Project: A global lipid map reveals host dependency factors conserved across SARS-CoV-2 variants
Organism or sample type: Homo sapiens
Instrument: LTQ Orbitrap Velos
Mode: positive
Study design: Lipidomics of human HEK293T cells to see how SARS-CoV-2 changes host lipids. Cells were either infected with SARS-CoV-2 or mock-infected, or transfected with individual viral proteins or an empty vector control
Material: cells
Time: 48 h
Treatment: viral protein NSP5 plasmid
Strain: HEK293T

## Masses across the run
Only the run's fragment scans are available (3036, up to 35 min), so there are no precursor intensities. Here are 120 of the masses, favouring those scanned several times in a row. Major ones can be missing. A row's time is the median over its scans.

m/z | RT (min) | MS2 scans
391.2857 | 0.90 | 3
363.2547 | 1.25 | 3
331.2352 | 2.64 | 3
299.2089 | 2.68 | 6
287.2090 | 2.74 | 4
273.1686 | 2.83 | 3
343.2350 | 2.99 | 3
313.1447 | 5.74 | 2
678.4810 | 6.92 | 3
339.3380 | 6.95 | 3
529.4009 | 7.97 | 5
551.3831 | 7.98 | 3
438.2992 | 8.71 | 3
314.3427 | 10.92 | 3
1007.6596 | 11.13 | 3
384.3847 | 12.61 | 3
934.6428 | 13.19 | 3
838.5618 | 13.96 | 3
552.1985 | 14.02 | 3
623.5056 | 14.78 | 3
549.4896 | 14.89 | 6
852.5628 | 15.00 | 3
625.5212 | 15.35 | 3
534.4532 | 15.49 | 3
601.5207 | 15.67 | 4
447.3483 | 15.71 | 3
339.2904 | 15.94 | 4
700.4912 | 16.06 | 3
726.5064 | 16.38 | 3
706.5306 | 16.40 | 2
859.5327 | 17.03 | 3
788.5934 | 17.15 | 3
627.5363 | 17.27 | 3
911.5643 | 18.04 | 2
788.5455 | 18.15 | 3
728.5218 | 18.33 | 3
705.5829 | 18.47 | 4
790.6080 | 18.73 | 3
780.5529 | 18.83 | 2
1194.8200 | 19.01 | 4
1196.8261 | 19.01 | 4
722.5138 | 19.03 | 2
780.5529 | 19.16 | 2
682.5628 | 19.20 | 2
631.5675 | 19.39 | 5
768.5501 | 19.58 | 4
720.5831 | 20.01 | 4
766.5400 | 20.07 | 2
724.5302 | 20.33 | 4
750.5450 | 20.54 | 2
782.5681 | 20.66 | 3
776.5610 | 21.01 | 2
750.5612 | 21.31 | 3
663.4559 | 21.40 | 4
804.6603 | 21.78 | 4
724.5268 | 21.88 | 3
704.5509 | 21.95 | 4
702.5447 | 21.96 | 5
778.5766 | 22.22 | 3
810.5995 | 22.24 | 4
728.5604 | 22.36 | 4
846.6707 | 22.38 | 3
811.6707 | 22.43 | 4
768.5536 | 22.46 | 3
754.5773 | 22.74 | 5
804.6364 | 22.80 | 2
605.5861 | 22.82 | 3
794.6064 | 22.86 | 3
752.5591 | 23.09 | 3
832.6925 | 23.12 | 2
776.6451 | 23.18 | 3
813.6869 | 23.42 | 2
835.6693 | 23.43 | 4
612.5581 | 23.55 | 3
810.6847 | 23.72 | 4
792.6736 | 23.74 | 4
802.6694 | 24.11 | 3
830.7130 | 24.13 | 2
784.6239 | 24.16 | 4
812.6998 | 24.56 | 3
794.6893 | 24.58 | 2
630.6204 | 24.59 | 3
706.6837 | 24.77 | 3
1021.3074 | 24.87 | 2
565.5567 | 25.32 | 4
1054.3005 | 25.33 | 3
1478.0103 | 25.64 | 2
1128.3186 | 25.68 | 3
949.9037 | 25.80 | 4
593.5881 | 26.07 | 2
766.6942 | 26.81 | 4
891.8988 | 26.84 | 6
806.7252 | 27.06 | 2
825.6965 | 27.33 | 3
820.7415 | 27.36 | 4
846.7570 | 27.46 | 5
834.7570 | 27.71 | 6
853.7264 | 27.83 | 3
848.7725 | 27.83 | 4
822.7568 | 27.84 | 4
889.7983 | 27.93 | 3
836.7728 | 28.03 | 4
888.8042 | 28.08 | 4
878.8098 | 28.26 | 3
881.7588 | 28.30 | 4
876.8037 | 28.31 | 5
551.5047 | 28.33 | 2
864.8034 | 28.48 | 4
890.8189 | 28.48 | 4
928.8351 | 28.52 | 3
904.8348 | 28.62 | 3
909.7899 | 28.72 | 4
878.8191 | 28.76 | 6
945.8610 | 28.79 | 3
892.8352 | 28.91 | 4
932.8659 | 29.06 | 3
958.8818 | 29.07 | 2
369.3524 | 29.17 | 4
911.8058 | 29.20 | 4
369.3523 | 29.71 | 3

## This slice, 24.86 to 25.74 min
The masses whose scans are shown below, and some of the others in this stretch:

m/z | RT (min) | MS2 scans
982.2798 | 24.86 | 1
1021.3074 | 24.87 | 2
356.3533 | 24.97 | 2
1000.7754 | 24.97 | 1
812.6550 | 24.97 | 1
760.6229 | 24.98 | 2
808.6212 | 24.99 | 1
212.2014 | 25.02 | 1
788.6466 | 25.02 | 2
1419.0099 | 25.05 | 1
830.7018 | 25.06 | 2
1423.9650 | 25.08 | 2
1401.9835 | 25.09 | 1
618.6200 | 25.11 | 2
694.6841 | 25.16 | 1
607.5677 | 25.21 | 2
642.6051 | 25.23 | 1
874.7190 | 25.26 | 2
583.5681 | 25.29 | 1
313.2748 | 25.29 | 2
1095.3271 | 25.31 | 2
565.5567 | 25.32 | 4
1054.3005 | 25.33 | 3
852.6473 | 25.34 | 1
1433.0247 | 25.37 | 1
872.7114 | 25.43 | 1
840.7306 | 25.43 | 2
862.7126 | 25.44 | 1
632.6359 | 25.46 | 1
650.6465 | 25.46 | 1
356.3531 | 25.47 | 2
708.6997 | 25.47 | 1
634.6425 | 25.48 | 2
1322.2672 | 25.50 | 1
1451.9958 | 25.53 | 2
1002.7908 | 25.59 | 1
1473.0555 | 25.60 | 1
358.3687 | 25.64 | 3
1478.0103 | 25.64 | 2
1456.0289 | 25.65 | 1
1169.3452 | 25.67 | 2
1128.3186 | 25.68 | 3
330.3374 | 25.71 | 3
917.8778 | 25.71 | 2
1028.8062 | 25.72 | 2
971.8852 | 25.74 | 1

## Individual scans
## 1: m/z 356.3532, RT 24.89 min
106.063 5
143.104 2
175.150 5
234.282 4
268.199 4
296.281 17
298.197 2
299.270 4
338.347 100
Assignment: Ion formula probably C22H46NO2+.

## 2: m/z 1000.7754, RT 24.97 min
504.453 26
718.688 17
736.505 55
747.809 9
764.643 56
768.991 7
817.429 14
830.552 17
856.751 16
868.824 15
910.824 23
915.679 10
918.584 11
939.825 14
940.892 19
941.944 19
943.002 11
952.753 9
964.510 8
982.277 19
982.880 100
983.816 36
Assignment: Ion formula probably C60H107NO8P+. This scan alone may not settle the call.

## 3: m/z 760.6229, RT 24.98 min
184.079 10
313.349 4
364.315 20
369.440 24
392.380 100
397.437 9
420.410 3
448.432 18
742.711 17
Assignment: Ion formula probably C43H87NO7P+. Some main peaks are unassigned, so the spectrum may be mixed.

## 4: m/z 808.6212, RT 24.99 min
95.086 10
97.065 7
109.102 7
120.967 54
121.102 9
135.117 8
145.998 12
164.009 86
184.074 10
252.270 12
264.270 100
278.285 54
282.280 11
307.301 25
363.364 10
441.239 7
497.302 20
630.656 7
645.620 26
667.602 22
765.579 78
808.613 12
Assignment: Ion formula probably C47H87NO7P+. This scan alone may not settle the call.
Fragment ions: 765.579: C45H82O7P+; 667.602: C45H79O3+; 645.620: C43H81O3+; 630.656: C43H84NO+; 363.364: C25H47O+; 307.301: C21H39O+; 282.280: C18H36NO+; 278.285: C19H36N+; 264.270: C18H34N+; 252.270: C17H34N+; 184.074: C5H15NO4P+; 135.117: C10H15+; 121.102: C9H13+; 109.102: C8H13+; 97.065: C6H9O+; 95.086: C7H11+

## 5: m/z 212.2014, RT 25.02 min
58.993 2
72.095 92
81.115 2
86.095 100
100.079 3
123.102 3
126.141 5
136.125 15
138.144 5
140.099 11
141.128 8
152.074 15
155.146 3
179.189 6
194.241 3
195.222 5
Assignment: Ion formula probably C13H26NO+. Some main peaks are unassigned, so the spectrum may be mixed.

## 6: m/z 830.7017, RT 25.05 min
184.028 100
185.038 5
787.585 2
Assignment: Ion formula probably C48H97NO7P+. This scan alone may not settle the call.

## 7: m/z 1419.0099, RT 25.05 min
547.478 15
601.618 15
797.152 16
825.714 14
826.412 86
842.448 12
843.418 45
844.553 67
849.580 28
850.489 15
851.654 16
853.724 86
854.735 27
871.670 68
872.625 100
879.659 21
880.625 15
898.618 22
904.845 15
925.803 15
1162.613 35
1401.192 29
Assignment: Ion formula probably C77H146NO17P2+. Some main peaks are unassigned, so the spectrum may be mixed.

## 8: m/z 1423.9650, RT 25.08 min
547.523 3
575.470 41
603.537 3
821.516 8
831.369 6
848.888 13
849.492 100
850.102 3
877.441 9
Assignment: Ion formula probably C77H142NaO17P2+. This scan alone may not settle the call. Some main peaks are unassigned, so the spectrum may be mixed.

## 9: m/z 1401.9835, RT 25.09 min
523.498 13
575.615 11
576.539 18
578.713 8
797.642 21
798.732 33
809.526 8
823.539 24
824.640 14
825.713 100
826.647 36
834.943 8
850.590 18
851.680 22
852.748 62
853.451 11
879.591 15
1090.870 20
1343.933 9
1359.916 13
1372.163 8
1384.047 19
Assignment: Ion formula probably C77H143O17P2+. Another ion of the same compound would help confirm this. Some main peaks are unassigned, so the spectrum may be mixed.

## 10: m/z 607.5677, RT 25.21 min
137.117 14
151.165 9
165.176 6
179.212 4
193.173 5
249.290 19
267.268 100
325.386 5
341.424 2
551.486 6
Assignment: Ion formula C39H75O4+; adduct and structure open. This scan alone may not settle the call.

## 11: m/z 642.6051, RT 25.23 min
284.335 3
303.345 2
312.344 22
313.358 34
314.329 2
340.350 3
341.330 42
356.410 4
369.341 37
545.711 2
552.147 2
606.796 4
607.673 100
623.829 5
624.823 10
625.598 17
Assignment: Ion formula probably C39H80NO5+. Some main peaks are unassigned, so the spectrum may be mixed.

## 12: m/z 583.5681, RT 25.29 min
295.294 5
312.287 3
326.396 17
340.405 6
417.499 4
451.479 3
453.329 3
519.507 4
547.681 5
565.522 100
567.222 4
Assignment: Ion formula C37H75O4+; adduct and structure open. This scan alone may not settle the call. Some main peaks are unassigned, so the spectrum may be mixed.

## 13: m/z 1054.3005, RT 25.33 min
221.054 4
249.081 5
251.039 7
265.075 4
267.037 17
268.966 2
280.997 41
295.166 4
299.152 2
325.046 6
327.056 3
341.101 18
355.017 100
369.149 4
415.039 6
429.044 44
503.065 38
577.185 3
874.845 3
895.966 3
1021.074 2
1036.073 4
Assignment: Reads as siloxane background ion. This scan alone may not settle the call.

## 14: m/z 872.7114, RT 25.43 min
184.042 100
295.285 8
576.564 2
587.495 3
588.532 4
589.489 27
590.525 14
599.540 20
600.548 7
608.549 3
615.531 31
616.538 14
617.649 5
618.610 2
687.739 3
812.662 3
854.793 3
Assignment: Ion formula C50H99NO8P+; adduct and structure open. This scan alone may not settle the call.

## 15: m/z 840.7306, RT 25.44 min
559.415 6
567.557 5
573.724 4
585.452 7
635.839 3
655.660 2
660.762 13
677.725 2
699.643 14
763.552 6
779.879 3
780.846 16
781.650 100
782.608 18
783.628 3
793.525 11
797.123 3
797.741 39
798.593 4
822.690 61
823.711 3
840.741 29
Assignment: Ion formula probably C50H98NO8+. This scan alone may not settle the call.

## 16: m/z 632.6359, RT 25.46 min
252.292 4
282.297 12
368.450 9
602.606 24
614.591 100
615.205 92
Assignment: Ion formula C42H82NO2+; adduct and structure open. This scan alone may not settle the call. Some main peaks are unassigned, so the spectrum may be mixed.

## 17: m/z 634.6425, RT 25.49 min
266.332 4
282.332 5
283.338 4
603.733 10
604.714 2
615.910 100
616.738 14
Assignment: Reads as inorganic or metal-containing ion.

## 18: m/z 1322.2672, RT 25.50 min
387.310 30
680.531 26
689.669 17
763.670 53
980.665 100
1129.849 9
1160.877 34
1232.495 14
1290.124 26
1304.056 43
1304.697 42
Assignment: Ion formula probably C84H166N2NaO6+. Another ion of the same compound would help confirm this.

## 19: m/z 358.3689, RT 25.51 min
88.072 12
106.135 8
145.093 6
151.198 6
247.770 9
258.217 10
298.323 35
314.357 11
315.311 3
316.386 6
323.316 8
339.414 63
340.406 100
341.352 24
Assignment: Ion formula C22H48NO2+; adduct and structure open. Some main peaks are unassigned, so the spectrum may be mixed.

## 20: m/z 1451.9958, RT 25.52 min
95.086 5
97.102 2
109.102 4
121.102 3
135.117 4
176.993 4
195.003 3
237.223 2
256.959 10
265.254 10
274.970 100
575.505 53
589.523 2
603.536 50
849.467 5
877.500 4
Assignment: Ion C79H146NaO17P2+, likely [M+Na]+ of C79H146O17P2; structure open.
Fragment ions: 274.970: C3H10NaO9P2+; 265.254: C18H33O+; 256.959: C3H8NaO8P2+; 135.117: C10H15+; 95.086: C7H11+

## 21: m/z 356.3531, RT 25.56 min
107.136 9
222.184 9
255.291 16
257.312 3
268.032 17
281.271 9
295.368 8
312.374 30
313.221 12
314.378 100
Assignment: Ion formula C22H46NO2+; adduct and structure open. Some main peaks are unassigned, so the spectrum may be mixed.

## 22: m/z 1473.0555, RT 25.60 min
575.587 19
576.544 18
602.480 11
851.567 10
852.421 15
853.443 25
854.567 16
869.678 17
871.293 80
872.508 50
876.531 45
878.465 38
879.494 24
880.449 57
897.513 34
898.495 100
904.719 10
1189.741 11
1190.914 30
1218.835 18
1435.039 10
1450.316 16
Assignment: Ion formula probably C81H152NO17P2+. Some main peaks are unassigned, so the spectrum may be mixed.

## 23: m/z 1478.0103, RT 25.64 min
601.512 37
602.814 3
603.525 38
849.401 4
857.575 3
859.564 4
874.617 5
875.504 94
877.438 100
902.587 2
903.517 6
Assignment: Ion formula probably C81H148NaO17P2+. This scan alone may not settle the call. Some main peaks are unassigned, so the spectrum may be mixed.

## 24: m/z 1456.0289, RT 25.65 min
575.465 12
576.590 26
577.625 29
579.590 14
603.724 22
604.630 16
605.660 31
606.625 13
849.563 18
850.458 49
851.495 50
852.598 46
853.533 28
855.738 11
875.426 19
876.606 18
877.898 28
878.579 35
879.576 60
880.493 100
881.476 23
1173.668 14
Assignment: Ion formula probably C81H149O17P2+. Another ion of the same compound would help confirm this. Some main peaks are unassigned, so the spectrum may be mixed.

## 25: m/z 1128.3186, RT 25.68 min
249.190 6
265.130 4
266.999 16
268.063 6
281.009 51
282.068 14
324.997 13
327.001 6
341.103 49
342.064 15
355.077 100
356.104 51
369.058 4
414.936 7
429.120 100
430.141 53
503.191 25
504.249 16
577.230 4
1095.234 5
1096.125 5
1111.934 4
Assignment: Reads as siloxane background ion. This scan alone may not settle the call.

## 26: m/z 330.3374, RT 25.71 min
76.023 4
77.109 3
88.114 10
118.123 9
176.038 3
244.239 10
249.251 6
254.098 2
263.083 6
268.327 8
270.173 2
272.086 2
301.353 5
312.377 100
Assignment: Ion formula probably C20H44NO2+. Some main peaks are unassigned, so the spectrum may be mixed.

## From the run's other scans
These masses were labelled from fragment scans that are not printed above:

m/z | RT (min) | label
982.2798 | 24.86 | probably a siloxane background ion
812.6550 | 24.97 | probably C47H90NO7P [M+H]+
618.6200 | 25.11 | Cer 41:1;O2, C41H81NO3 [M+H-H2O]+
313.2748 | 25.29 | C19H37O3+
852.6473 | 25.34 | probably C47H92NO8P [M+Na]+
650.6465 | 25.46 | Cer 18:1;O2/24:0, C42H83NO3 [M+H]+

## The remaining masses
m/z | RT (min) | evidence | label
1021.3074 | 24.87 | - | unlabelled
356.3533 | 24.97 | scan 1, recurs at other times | tentatively C22H46NO2+ (perhaps background, or a peak's tail)
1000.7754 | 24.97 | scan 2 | tentatively C60H107NO8P+
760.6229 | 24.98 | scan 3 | tentatively C43H87NO7P+ (the spectrum may be mixed)
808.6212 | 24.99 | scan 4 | tentatively C47H87NO7P+
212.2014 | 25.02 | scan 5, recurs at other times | tentatively C13H26NO+ (the spectrum may be mixed) (perhaps background, or a peak's tail)
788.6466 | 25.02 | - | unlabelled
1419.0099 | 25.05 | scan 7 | tentatively C77H146NO17P2+ (the spectrum may be mixed)
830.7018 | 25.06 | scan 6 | tentatively C48H97NO7P+
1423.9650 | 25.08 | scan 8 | tentatively C77H142NaO17P2+ (the spectrum may be mixed)
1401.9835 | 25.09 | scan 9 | tentatively C77H143O17P2+ (the spectrum may be mixed)
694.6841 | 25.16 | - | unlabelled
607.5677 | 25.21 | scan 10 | probably C39H75O4+
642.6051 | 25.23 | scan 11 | tentatively C39H80NO5+ (the spectrum may be mixed)
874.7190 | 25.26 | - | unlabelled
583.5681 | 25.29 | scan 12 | probably C37H75O4+ (the spectrum may be mixed)
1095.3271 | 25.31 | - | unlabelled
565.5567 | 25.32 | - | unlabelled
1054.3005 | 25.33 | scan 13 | probably a siloxane background ion
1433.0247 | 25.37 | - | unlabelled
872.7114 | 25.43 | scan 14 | probably C50H99NO8P+
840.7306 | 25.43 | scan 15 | tentatively C50H98NO8+
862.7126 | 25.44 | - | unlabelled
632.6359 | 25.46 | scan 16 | probably C42H82NO2+ (the spectrum may be mixed)
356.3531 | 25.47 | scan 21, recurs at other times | probably C22H46NO2+ (the spectrum may be mixed) (perhaps background, or a peak's tail)
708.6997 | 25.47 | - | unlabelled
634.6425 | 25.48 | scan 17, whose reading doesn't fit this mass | unlabelled
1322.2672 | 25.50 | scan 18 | tentatively C84H166N2NaO6+
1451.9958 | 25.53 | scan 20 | probably C79H146O17P2 [M+Na]+
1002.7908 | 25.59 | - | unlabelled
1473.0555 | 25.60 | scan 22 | tentatively C81H152NO17P2+ (the spectrum may be mixed)
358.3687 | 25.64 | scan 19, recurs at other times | probably C22H48NO2+ (the spectrum may be mixed) (perhaps background, or a peak's tail)
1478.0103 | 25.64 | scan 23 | tentatively C81H148NaO17P2+ (the spectrum may be mixed)
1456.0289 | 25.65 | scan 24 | tentatively C81H149O17P2+ (the spectrum may be mixed)
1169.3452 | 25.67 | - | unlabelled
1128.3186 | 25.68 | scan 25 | probably a siloxane background ion
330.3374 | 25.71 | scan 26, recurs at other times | tentatively C20H44NO2+ (the spectrum may be mixed) (perhaps background, or a peak's tail)
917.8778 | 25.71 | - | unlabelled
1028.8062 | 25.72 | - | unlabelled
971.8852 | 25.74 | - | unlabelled